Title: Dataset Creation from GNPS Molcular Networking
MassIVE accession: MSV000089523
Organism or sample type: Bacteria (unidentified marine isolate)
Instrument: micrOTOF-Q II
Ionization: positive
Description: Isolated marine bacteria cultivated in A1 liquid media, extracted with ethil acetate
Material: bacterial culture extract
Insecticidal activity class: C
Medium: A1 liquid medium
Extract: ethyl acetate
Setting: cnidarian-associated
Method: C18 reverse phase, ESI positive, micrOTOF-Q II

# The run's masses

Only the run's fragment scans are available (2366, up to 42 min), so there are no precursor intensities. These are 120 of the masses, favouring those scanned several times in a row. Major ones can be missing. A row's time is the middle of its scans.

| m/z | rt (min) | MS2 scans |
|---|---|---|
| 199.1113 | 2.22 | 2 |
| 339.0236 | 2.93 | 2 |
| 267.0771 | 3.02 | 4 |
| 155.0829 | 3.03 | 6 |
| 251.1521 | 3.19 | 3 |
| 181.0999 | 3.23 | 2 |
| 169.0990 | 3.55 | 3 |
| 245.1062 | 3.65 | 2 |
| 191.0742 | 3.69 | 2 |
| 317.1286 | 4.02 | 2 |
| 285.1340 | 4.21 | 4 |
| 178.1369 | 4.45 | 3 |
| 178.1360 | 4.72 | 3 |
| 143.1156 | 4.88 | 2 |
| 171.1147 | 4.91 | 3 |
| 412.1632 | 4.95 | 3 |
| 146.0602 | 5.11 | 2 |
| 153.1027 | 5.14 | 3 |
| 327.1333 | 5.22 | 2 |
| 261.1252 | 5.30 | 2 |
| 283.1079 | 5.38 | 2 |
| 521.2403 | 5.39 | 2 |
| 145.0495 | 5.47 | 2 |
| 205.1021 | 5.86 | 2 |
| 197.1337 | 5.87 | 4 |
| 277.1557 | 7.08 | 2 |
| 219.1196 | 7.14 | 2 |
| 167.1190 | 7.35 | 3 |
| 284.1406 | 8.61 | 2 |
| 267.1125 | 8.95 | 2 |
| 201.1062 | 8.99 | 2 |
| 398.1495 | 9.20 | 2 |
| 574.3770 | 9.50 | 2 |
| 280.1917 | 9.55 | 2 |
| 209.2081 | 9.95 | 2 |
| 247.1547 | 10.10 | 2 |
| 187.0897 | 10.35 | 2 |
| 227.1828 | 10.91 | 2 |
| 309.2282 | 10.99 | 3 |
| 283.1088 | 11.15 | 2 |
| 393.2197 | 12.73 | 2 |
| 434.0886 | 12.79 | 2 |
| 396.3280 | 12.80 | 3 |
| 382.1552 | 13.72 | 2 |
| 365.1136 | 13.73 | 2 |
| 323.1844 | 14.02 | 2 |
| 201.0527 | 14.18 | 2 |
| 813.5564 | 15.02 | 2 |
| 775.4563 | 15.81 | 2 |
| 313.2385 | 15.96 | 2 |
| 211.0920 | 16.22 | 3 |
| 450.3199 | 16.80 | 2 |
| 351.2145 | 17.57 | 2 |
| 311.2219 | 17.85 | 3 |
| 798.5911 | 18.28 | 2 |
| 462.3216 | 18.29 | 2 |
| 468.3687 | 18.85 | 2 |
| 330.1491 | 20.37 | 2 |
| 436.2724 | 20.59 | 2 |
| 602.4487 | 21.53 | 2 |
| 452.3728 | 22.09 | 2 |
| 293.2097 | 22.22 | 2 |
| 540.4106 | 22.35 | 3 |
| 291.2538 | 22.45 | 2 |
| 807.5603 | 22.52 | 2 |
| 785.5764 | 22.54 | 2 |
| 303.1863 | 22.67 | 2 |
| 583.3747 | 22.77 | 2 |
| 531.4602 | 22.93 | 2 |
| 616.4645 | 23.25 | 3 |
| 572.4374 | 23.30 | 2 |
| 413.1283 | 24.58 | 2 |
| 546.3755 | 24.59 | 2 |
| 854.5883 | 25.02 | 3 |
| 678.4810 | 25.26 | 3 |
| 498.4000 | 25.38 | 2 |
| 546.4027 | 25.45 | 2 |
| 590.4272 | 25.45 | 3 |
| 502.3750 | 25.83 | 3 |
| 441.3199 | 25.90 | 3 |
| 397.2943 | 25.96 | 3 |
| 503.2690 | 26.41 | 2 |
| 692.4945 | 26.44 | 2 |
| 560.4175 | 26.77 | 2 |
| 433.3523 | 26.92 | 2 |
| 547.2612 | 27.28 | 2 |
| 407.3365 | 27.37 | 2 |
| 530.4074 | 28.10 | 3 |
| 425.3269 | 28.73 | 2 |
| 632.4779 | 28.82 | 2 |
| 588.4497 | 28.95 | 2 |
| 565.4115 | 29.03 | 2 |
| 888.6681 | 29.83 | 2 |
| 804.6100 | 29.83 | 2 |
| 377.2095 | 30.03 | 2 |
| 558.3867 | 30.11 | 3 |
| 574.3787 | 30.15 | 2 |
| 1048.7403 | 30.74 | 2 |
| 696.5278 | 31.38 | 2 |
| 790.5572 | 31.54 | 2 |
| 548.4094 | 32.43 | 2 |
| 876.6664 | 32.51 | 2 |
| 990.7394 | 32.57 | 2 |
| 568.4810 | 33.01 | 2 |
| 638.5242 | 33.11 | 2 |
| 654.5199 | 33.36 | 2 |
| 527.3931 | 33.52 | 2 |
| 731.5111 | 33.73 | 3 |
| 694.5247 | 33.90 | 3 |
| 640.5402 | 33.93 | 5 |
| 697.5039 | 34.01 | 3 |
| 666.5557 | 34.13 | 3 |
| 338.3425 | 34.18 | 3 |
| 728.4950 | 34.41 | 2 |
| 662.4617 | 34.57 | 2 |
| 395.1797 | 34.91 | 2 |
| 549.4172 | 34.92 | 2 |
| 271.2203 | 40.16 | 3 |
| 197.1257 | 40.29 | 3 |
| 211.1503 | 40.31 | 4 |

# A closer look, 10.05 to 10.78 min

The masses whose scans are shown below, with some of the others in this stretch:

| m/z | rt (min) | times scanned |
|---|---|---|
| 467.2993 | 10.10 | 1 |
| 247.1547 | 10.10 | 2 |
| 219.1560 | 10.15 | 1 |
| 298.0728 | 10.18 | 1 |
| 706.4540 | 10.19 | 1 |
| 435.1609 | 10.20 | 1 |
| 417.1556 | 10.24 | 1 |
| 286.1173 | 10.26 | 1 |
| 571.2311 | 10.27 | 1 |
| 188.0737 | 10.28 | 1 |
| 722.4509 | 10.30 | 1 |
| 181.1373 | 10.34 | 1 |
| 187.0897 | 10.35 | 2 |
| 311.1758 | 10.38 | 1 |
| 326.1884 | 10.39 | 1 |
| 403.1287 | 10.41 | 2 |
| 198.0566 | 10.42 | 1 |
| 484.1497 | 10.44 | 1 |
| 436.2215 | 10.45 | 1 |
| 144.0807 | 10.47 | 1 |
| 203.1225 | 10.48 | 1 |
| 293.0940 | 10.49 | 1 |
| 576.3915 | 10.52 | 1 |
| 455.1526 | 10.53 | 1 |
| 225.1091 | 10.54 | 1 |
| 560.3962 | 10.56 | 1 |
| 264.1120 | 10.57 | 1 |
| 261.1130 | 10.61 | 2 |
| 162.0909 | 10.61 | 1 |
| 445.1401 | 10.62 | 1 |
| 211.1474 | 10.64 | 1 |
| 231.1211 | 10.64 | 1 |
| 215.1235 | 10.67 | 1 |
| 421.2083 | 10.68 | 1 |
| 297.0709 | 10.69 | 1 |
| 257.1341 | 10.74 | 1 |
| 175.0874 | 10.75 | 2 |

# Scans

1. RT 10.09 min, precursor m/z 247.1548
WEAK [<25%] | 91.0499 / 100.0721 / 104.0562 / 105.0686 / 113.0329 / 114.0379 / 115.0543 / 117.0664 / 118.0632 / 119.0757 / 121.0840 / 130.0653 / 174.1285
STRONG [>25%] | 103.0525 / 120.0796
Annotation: By mass alone: 120.0796 C8H10N+. Commonly read as 120.0796 (phenylalanine immonium), though other structures fit.

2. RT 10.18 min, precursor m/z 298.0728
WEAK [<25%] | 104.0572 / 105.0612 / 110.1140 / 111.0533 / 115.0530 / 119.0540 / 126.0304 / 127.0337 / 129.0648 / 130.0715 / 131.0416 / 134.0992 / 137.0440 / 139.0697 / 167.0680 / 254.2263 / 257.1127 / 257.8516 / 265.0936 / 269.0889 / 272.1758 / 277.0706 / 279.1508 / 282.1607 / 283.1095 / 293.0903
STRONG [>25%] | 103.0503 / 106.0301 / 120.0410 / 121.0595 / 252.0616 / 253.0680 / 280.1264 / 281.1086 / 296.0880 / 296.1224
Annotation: By mass alone: 115.0530 C9H7+.

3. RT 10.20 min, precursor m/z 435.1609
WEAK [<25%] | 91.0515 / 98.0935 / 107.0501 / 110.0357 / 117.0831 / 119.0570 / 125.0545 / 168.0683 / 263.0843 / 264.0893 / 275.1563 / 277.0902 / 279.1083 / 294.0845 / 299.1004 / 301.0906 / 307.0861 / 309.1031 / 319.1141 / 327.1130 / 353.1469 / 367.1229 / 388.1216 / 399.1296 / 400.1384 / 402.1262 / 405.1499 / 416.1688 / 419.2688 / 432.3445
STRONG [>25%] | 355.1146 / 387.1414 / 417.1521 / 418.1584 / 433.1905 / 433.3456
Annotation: Ion C21H27N2O6S+, likely [M+H]+ of C21H26N2O6S; structure open.

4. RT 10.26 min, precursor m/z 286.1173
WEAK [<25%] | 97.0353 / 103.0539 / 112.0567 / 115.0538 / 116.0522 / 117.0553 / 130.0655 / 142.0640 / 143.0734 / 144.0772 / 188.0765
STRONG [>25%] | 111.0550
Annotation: By mass alone: 142.0640 C10H8N+, 130.0655 C9H8N+, 115.0538 C9H7+, 111.0550 C5H7N2O+.

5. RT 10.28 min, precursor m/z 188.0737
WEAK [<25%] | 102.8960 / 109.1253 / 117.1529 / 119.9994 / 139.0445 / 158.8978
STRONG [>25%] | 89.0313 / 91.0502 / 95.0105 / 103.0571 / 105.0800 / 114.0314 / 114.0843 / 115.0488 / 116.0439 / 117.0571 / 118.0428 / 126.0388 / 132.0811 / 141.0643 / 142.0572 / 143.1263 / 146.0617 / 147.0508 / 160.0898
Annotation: Losses from the precursor: C2H2O to 146.0617.

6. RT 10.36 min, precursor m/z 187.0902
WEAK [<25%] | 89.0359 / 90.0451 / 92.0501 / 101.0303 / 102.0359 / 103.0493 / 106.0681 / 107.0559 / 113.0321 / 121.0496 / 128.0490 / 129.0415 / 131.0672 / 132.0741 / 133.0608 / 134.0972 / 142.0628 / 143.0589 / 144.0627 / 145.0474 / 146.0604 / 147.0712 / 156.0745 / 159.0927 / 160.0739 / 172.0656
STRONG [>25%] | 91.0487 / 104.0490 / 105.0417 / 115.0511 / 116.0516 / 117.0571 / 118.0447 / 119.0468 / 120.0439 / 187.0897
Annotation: Losses from the precursor: CO to 159.0927.

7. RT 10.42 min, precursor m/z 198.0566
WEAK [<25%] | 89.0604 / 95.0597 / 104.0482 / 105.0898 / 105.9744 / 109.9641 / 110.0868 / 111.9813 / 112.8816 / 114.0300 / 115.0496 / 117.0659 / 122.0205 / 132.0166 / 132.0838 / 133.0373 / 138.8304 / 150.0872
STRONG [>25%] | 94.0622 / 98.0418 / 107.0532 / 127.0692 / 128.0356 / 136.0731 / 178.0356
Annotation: Best ion formula, uncertain: C7H13NNaO2S+.

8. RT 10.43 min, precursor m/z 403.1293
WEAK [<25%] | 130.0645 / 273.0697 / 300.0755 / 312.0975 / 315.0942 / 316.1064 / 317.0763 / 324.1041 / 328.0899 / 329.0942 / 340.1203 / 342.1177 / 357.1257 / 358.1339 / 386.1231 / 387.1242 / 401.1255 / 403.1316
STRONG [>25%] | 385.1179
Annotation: By mass alone: 130.0645 C9H8N+. Ranked ion formulas (unconfirmed): C21H21F2N2O2S+ 0.19.

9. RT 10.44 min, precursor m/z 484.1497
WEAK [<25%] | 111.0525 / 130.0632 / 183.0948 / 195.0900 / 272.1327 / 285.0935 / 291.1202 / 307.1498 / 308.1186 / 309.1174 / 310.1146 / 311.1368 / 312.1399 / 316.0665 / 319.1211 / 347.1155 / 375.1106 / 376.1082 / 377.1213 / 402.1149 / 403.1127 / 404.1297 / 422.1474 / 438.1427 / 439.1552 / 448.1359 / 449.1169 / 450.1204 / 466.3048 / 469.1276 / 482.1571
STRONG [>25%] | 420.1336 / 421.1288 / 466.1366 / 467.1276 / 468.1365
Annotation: Losses from the precursor: H2O to 466.1366, CH2O2 to 438.1427.

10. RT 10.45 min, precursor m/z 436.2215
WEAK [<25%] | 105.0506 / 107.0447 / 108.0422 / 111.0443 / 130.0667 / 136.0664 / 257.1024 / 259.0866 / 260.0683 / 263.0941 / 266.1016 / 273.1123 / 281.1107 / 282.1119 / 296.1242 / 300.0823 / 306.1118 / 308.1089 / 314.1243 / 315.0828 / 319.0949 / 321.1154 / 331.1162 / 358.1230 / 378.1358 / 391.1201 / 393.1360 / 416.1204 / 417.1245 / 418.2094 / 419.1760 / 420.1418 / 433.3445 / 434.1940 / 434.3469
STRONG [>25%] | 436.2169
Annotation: Losses from the precursor: H2O to 418.2094. By mass alone: 111.0443 C6H7O2+.

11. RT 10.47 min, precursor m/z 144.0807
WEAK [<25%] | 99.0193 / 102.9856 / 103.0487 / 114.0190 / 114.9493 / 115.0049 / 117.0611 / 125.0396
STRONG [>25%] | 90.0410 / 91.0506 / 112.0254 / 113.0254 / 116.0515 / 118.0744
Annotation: Unknown.

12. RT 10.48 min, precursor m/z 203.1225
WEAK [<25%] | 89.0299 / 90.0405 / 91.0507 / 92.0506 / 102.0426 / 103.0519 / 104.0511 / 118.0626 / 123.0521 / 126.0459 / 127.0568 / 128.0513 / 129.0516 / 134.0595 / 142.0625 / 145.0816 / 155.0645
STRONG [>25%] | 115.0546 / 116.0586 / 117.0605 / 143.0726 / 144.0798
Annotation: Unknown.

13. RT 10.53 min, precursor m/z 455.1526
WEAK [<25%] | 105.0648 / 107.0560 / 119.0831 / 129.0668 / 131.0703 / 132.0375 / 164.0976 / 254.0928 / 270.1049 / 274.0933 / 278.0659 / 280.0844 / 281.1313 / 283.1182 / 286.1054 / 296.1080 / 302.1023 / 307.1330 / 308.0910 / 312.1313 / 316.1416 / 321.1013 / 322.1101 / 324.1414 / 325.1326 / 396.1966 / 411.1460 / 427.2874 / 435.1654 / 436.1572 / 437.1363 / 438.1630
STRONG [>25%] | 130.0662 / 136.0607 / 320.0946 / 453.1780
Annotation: Losses from the precursor: H2O to 437.1363. By mass alone: 105.0648 C3H9N2O2+.

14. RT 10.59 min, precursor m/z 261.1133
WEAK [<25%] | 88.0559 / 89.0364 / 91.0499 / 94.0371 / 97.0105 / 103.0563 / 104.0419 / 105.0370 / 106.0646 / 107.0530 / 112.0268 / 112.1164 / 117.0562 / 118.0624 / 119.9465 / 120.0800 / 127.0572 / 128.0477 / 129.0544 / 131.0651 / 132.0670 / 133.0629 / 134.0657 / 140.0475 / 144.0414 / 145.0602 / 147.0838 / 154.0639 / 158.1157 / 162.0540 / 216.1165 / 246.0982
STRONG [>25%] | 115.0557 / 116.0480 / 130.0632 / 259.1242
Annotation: By mass alone: 129.0544 C6H9O3+, 120.0800 C8H10N+, 106.0646 C7H8N+.

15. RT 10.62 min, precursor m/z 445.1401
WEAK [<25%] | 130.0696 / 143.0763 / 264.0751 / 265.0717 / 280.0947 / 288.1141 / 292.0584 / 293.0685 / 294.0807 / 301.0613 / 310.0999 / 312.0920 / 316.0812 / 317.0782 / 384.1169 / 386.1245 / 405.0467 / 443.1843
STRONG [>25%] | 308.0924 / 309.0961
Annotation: Best ion formula, uncertain: C25H21N2O6+. (p = 0.55).
Annotated peaks:
292.0584: C17H10NO4+ loss of C8H11NO2
308.0924: C21H12N2O+•
316.0812: C16H14NO6+ loss of C9H7N
317.0782: C20H13O4+ loss of C5H8N2O2
Structure candidates for C25H20N2O6 [M+H]+, most likely first:
COc1ccc(Oc2nc3ccccc3cc2C(=O)Nc2ccc(C(=O)O)cc2)c(OC)c1 (0.20)
COc1ccc(-c2cnc(-c3ccccc3C(=O)Nc3ccc4c(c3)OCO4)o2)c(OC)c1 (0.07)
not listed (0.73)

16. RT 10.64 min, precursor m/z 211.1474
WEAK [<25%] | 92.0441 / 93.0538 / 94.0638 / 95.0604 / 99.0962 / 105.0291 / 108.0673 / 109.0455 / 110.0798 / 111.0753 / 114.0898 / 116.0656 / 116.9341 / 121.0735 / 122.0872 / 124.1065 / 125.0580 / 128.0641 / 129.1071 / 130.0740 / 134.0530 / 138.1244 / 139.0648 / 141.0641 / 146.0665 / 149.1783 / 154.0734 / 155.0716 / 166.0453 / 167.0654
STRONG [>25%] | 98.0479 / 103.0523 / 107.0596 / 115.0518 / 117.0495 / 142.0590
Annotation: Unknown.

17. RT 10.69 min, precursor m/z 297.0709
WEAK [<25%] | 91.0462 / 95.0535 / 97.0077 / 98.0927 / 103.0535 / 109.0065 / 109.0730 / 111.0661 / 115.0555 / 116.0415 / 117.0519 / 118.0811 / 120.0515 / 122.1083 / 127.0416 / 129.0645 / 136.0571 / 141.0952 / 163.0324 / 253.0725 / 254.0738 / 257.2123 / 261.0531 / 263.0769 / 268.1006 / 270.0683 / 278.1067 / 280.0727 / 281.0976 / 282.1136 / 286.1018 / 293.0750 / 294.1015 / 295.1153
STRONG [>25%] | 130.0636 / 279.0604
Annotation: By mass alone: 129.0645 C5H9N2O2+, 103.0535 C8H7+. Ranked ion formulas (unconfirmed): C12H13N2O7+ 0.31.

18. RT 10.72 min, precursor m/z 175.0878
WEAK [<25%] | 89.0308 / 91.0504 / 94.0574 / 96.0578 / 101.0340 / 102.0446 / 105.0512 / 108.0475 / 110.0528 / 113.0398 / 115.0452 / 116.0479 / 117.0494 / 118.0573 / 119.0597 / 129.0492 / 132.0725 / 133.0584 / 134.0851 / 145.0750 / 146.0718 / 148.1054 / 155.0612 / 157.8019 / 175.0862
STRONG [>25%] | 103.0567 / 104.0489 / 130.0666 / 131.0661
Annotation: Ion C10H11N2O+, likely [M+H]+ of C10H10N2O; structure open.

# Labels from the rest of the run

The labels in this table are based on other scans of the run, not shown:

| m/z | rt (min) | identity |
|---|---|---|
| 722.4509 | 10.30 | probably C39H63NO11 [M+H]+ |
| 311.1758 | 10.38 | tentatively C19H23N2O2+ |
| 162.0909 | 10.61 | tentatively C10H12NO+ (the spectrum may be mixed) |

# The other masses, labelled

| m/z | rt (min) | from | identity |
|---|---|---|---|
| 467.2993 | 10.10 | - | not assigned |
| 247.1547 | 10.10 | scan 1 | not assigned |
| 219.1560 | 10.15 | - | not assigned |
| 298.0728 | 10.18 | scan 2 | not assigned |
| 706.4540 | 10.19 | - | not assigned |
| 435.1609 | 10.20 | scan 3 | probably C21H26N2O6S [M+H]+ |
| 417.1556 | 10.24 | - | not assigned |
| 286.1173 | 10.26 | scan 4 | not assigned |
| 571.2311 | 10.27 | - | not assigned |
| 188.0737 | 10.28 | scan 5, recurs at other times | not assigned (perhaps background, or a peak's tail) |
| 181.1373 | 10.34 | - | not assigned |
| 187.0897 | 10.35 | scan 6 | not assigned |
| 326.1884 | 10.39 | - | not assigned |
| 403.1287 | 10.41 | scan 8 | not assigned |
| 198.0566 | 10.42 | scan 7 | tentatively C7H13NNaO2S+ |
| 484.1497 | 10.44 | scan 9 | not assigned |
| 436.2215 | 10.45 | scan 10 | not assigned |
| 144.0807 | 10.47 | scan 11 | not assigned |
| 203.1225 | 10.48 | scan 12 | not assigned |
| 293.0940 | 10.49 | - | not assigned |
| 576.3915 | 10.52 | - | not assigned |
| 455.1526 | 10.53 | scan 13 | not assigned |
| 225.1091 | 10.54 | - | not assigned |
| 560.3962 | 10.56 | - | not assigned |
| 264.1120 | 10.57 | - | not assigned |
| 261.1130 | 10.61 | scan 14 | not assigned |
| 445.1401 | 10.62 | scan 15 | tentatively C25H21N2O6+ |
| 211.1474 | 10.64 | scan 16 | not assigned |
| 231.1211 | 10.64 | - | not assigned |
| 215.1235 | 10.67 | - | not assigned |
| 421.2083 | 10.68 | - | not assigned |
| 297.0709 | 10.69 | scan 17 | not assigned |
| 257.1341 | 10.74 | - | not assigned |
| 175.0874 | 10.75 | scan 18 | probably C10H10N2O [M+H]+ |